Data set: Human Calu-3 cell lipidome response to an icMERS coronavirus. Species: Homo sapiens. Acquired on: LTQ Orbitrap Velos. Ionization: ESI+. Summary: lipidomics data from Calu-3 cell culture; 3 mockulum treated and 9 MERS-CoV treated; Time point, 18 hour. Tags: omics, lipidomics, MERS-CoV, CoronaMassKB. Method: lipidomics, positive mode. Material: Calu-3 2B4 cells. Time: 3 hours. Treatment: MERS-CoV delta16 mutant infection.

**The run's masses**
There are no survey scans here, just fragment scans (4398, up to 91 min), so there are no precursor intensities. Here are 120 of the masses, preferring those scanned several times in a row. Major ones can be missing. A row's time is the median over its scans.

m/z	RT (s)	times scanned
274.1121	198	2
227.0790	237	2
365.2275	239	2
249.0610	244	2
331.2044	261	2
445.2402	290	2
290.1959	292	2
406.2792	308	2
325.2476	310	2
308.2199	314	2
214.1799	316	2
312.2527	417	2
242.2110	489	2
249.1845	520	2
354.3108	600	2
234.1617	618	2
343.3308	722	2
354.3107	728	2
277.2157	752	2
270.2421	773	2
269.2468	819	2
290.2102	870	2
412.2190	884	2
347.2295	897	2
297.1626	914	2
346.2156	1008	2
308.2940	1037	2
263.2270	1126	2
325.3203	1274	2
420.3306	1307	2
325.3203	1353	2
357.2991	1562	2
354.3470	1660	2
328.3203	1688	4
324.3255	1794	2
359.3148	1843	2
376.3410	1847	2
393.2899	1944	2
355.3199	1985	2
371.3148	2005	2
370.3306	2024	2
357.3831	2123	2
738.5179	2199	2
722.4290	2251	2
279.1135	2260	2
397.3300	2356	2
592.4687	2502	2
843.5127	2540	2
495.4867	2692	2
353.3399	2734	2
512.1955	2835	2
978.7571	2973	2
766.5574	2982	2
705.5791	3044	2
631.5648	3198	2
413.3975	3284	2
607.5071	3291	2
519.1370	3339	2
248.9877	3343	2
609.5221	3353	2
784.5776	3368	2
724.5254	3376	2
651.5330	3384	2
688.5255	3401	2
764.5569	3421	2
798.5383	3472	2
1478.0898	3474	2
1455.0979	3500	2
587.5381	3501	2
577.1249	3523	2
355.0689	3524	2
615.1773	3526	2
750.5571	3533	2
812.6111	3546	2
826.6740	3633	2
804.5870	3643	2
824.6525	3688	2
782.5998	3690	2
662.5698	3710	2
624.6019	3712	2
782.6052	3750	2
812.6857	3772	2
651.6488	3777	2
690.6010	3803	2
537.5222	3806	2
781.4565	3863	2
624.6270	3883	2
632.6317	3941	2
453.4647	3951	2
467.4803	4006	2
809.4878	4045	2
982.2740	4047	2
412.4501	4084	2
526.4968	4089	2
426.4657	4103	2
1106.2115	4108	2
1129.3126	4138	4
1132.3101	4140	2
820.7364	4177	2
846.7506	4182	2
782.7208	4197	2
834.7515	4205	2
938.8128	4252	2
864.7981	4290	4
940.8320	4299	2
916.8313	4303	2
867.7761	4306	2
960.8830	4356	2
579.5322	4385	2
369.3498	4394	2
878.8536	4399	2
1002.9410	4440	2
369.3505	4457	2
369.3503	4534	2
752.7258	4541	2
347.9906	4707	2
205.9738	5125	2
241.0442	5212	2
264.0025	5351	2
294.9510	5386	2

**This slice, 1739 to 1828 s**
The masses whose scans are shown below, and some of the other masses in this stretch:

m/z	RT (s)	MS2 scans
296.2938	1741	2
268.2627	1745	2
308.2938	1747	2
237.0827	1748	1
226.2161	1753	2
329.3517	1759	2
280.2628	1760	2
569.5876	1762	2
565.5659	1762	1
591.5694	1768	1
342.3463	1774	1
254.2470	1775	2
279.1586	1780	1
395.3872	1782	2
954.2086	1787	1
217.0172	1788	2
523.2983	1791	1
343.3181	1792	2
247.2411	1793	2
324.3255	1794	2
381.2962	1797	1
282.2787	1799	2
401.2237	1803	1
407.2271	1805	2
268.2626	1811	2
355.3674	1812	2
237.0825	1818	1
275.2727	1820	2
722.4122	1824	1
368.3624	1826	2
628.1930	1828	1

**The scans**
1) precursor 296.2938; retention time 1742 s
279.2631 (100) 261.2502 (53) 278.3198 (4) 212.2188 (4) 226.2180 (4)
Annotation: Composition C19H38NO+; not identified further. This scan alone may not settle the call.

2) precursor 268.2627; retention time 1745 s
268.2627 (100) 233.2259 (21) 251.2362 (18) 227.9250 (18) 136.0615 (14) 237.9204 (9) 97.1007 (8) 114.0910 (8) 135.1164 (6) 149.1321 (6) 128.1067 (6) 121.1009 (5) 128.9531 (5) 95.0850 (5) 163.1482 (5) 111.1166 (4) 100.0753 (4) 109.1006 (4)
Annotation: A weak lead: FA 17:1 amide, C17H33NO, [M+H]+. (p = 0.74).
Peak formulas, by exact mass: m/z 95.0850 C7H11+; m/z 97.1007 C7H13+; m/z 100.0753 C5H10NO+; m/z 109.1006 C8H13+; m/z 111.1166 C8H15+; m/z 114.0910 C6H12NO+; m/z 121.1009 C9H13+; m/z 128.1067 C7H14NO+; m/z 135.1164 C10H15+; m/z 233.2259 C17H29+; m/z 251.2362 C17H31O+; m/z 268.2627 C17H34NO+ precursor

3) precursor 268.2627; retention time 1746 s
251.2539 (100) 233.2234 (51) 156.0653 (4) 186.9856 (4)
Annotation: Composition C17H34NO+; not identified further. This scan alone may not settle the call. Much of the strong signal is not assigned to this ion.

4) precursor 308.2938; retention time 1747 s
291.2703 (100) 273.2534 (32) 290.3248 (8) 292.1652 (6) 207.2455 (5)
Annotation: Composition C20H38NO+; not identified further. This scan alone may not settle the call.

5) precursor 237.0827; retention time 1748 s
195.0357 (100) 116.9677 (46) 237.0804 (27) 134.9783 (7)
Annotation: Likely inorganic or metal-containing ion. (p = 0.93)

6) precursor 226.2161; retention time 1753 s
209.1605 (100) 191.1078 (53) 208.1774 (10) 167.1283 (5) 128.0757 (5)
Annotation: Composition C14H28NO+; not identified further. This scan alone may not settle the call. Much of the strong signal is not assigned to this ion.

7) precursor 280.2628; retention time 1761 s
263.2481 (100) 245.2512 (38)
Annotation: Composition C18H34NO+; not identified further. This scan alone may not settle the call. Much of the strong signal is not assigned to this ion.

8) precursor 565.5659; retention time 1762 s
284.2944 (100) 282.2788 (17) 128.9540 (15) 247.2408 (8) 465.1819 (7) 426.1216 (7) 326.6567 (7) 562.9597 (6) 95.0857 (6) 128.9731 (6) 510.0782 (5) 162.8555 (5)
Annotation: Best ion formula, uncertain: C36H73N2O2+. This scan alone may not settle the call. (p = 0.65).
Peak formulas, by exact mass: m/z 95.0857 C7H11+; m/z 247.2408 C18H31+; m/z 282.2788 C18H36NO+; m/z 284.2944 C18H38NO+

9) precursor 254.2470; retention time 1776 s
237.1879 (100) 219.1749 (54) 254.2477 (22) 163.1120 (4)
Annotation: Composition C16H32NO+; not identified further. This scan alone may not settle the call. Much of the strong signal is not assigned to this ion.

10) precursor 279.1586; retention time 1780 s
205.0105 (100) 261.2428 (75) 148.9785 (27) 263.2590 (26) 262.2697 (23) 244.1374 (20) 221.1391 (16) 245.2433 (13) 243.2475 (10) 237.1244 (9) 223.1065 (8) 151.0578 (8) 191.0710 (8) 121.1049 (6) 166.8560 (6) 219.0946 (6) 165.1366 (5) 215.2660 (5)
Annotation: Composition C16H23O4+; not identified further. This scan alone may not settle the call. Much of the strong signal is not assigned to this ion.

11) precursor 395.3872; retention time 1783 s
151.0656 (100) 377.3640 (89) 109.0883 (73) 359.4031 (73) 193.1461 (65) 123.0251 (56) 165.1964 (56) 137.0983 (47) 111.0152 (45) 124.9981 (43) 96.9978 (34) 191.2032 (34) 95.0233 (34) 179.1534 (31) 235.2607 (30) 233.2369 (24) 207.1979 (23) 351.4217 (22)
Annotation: Composition C26H51O2+; not identified further. This scan alone may not settle the call. Much of the strong signal is not assigned to this ion.

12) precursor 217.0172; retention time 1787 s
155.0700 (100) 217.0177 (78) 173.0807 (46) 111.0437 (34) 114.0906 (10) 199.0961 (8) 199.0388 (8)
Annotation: Low-mass fragments fit 111.0437 C6H7O2+. Formula: undetermined. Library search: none.

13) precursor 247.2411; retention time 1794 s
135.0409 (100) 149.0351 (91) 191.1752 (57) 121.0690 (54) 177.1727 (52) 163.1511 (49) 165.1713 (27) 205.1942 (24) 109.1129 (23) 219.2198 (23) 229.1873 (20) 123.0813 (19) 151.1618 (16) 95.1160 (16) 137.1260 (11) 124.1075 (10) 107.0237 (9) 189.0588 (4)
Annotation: Composition C18H31+; not identified further. This scan alone may not settle the call. Much of the strong signal is not assigned to this ion.

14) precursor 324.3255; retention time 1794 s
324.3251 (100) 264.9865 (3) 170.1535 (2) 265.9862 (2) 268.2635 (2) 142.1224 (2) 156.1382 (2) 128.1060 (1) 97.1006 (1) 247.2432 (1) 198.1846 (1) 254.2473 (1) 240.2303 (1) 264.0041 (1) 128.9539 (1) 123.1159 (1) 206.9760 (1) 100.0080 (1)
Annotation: Best ion formula, uncertain: C21H42NO+. This ion alone may not settle the call. (p = 0.61).
Peak formulas, by exact mass: m/z 97.1006 C7H13+; m/z 123.1159 C9H15+; m/z 128.1060 C7H14NO+; m/z 142.1224 C8H16NO+; m/z 156.1382 C9H18NO+; m/z 170.1535 C10H20NO+; m/z 198.1846 C12H24NO+; m/z 254.2473 C16H32NO+; m/z 268.2635 C17H34NO+; m/z 324.3251 C21H42NO+ precursor

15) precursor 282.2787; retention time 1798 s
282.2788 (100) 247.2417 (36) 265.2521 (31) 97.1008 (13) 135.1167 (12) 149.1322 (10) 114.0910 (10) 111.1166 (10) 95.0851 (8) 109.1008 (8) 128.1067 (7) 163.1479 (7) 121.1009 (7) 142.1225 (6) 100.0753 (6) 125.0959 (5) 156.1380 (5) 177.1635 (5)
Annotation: A weak lead: FA 18:1 amide, C18H35NO, [M+H]+. (p = 0.61).
Peak formulas, by exact mass: m/z 95.0851 C7H11+; m/z 97.1008 C7H13+; m/z 100.0753 C5H10NO+; m/z 109.1008 C8H13+; m/z 111.1166 C8H15+; m/z 114.0910 C6H12NO+; m/z 121.1009 C9H13+; m/z 125.0959 C8H13O+; m/z 128.1067 C7H14NO+; m/z 135.1167 C10H15+; m/z 142.1225 C8H16NO+; m/z 149.1322 C11H17+; m/z 156.1380 C9H18NO+; m/z 247.2417 C18H31+; m/z 265.2521 C18H33O+; m/z 282.2788 C18H36NO+ precursor

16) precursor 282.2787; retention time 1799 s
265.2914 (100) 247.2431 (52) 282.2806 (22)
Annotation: Composition C18H36NO+; not identified further. This scan alone may not settle the call. Much of the strong signal is not assigned to this ion.

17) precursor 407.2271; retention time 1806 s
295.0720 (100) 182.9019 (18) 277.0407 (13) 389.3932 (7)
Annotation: Composition C20H39O4S2+; not identified further. This scan alone may not settle the call. Much of the strong signal is not assigned to this ion.

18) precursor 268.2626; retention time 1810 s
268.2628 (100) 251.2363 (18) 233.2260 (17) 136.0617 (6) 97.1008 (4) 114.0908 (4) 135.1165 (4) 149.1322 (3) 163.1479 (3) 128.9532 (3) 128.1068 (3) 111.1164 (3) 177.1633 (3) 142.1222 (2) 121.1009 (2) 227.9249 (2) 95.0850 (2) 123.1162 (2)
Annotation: A weak lead: FA 17:1 amide, C17H33NO, [M+H]+. (p = 0.57).
Peak formulas, by exact mass: m/z 95.0850 C7H11+; m/z 97.1008 C7H13+; m/z 111.1164 C8H15+; m/z 114.0908 C6H12NO+; m/z 121.1009 C9H13+; m/z 123.1162 C9H15+; m/z 128.1068 C7H14NO+; m/z 135.1165 C10H15+; m/z 142.1222 C8H16NO+; m/z 233.2260 C17H29+; m/z 251.2363 C17H31O+; m/z 268.2628 C17H34NO+ precursor

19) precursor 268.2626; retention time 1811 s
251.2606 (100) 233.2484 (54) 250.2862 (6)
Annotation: Best ion formula, uncertain: C17H34NO+. (p = 0.73)

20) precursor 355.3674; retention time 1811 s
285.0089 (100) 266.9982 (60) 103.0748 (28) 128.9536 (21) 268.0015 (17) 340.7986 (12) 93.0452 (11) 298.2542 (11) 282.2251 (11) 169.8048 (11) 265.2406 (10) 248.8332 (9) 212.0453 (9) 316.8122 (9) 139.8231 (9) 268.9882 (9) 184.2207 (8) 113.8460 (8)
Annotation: Likely siloxane background ion. (p = 0.95)

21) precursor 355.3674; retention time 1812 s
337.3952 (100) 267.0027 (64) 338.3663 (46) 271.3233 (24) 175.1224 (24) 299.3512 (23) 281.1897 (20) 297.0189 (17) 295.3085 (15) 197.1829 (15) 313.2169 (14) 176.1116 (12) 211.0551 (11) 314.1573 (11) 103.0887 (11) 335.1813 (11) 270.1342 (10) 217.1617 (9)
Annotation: Likely siloxane background ion. This scan alone may not settle the call. (p = 0.93)

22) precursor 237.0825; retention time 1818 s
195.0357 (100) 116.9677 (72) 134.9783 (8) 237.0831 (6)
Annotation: Likely inorganic or metal-containing ion. (p = 0.93)

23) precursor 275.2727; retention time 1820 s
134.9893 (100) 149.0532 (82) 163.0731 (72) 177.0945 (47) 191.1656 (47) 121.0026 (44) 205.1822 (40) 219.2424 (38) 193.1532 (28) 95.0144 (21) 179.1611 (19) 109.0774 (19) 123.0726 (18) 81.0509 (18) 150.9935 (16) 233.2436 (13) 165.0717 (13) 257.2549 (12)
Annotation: Composition C20H35+; not identified further. This scan alone may not settle the call. Much of the strong signal is not assigned to this ion.

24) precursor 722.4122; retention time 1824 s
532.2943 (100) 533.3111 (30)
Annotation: [M+Na]+ of C42H57N3O6; best candidate, uncertain: Antioxidant TH-1790, Cc1cc(C(C)(C)C)c(O)c(C)c1Cn1c(=O)n(Cc2c(C)cc(C(C)(C)C)c(O)c2C)c(=O)n(Cc2c(C)cc(C(C)(C)C)c(O)c2C)c1=O. (p = 0.51). Likely class: Benzene and substituted derivatives. This scan alone may not settle the call.
Possible structures for C42H57N3O6 [M+Na]+ (probability): 0.51 Antioxidant TH-1790, Cc1cc(C(C)(C)C)c(O)c(C)c1Cn1c(=O)n(Cc2c(C)cc(C(C)(C)C)c(O)c2C)c(=O)n(Cc2c(C)cc(C(C)(C)C)c(O)c2C)c1=O; 0.03 CCc1cc(Cn2c(=O)n(Cc3cc(CC)c(O)c(C(C)(C)C)c3)c(=O)n(Cc3cc(CC)c(O)c(C(C)(C)C)c3)c2=O)cc(C(C)(C)C)c1O; 0.03 CC(C)c1cc(Cn2c(=O)n(Cc3cc(C(C)C)c(O)c(C(C)C)c3)c(=O)n(Cc3cc(C(C)C)c(O)c(C(C)C)c3)c2=O)cc(C(C)C)c1O; 0.43 other
Peak formulas, by exact mass: m/z 533.3111 C34H42N2NaO2+

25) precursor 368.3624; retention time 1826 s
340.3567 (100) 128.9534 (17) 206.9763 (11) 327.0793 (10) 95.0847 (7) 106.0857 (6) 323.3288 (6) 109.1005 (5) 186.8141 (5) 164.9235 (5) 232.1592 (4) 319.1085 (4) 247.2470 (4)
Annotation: Low-mass fragments fit 109.1005 C8H13+, 106.0857 C4H12NO2+, 95.0847 C7H11+. Formula: undetermined. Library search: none.

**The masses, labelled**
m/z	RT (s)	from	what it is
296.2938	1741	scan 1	probably C19H38NO+
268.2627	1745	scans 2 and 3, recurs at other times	tentatively FA 17:1 amide, C17H33NO [M+H]+, usually a lab contaminant (perhaps background, or a peak's tail)
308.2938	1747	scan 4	probably C20H38NO+
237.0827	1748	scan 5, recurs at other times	probably an inorganic or metal-containing ion (perhaps background, or a peak's tail)
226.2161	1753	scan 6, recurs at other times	probably C14H28NO+ (the spectrum may be mixed) (perhaps background, or a peak's tail)
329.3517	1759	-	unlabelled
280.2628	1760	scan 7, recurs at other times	probably C18H34NO+ (the spectrum may be mixed) (perhaps background, or a peak's tail)
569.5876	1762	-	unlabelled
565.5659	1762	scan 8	tentatively C36H73N2O2+
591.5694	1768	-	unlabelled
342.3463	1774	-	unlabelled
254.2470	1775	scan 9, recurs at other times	probably C16H32NO+ (the spectrum may be mixed) (perhaps background, or a peak's tail)
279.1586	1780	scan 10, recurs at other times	probably C16H23O4+ (the spectrum may be mixed) (perhaps background, or a peak's tail)
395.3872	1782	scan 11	probably C26H51O2+ (the spectrum may be mixed)
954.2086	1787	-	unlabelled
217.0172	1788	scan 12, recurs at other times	unlabelled (perhaps background, or a peak's tail)
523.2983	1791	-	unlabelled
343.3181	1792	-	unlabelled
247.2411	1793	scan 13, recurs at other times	probably C18H31+ (the spectrum may be mixed) (perhaps background, or a peak's tail)
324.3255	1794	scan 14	tentatively C21H42NO+
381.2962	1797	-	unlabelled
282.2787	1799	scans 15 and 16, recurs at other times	tentatively FA 18:1 amide, C18H35NO [M+H]+, usually a lab contaminant (perhaps background, or a peak's tail)
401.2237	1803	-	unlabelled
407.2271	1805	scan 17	probably C20H39O4S2+ (the spectrum may be mixed)
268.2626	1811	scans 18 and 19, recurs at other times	tentatively FA 17:1 amide, C17H33NO [M+H]+, usually a lab contaminant (perhaps background, or a peak's tail)
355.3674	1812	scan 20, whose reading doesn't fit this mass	unlabelled
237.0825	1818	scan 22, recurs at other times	probably an inorganic or metal-containing ion (perhaps background, or a peak's tail)
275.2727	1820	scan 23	probably C20H35+ (the spectrum may be mixed)
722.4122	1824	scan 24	tentatively Antioxidant TH-1790, C42H57N3O6 [M+Na]+, usually a lab contaminant
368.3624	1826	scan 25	unlabelled
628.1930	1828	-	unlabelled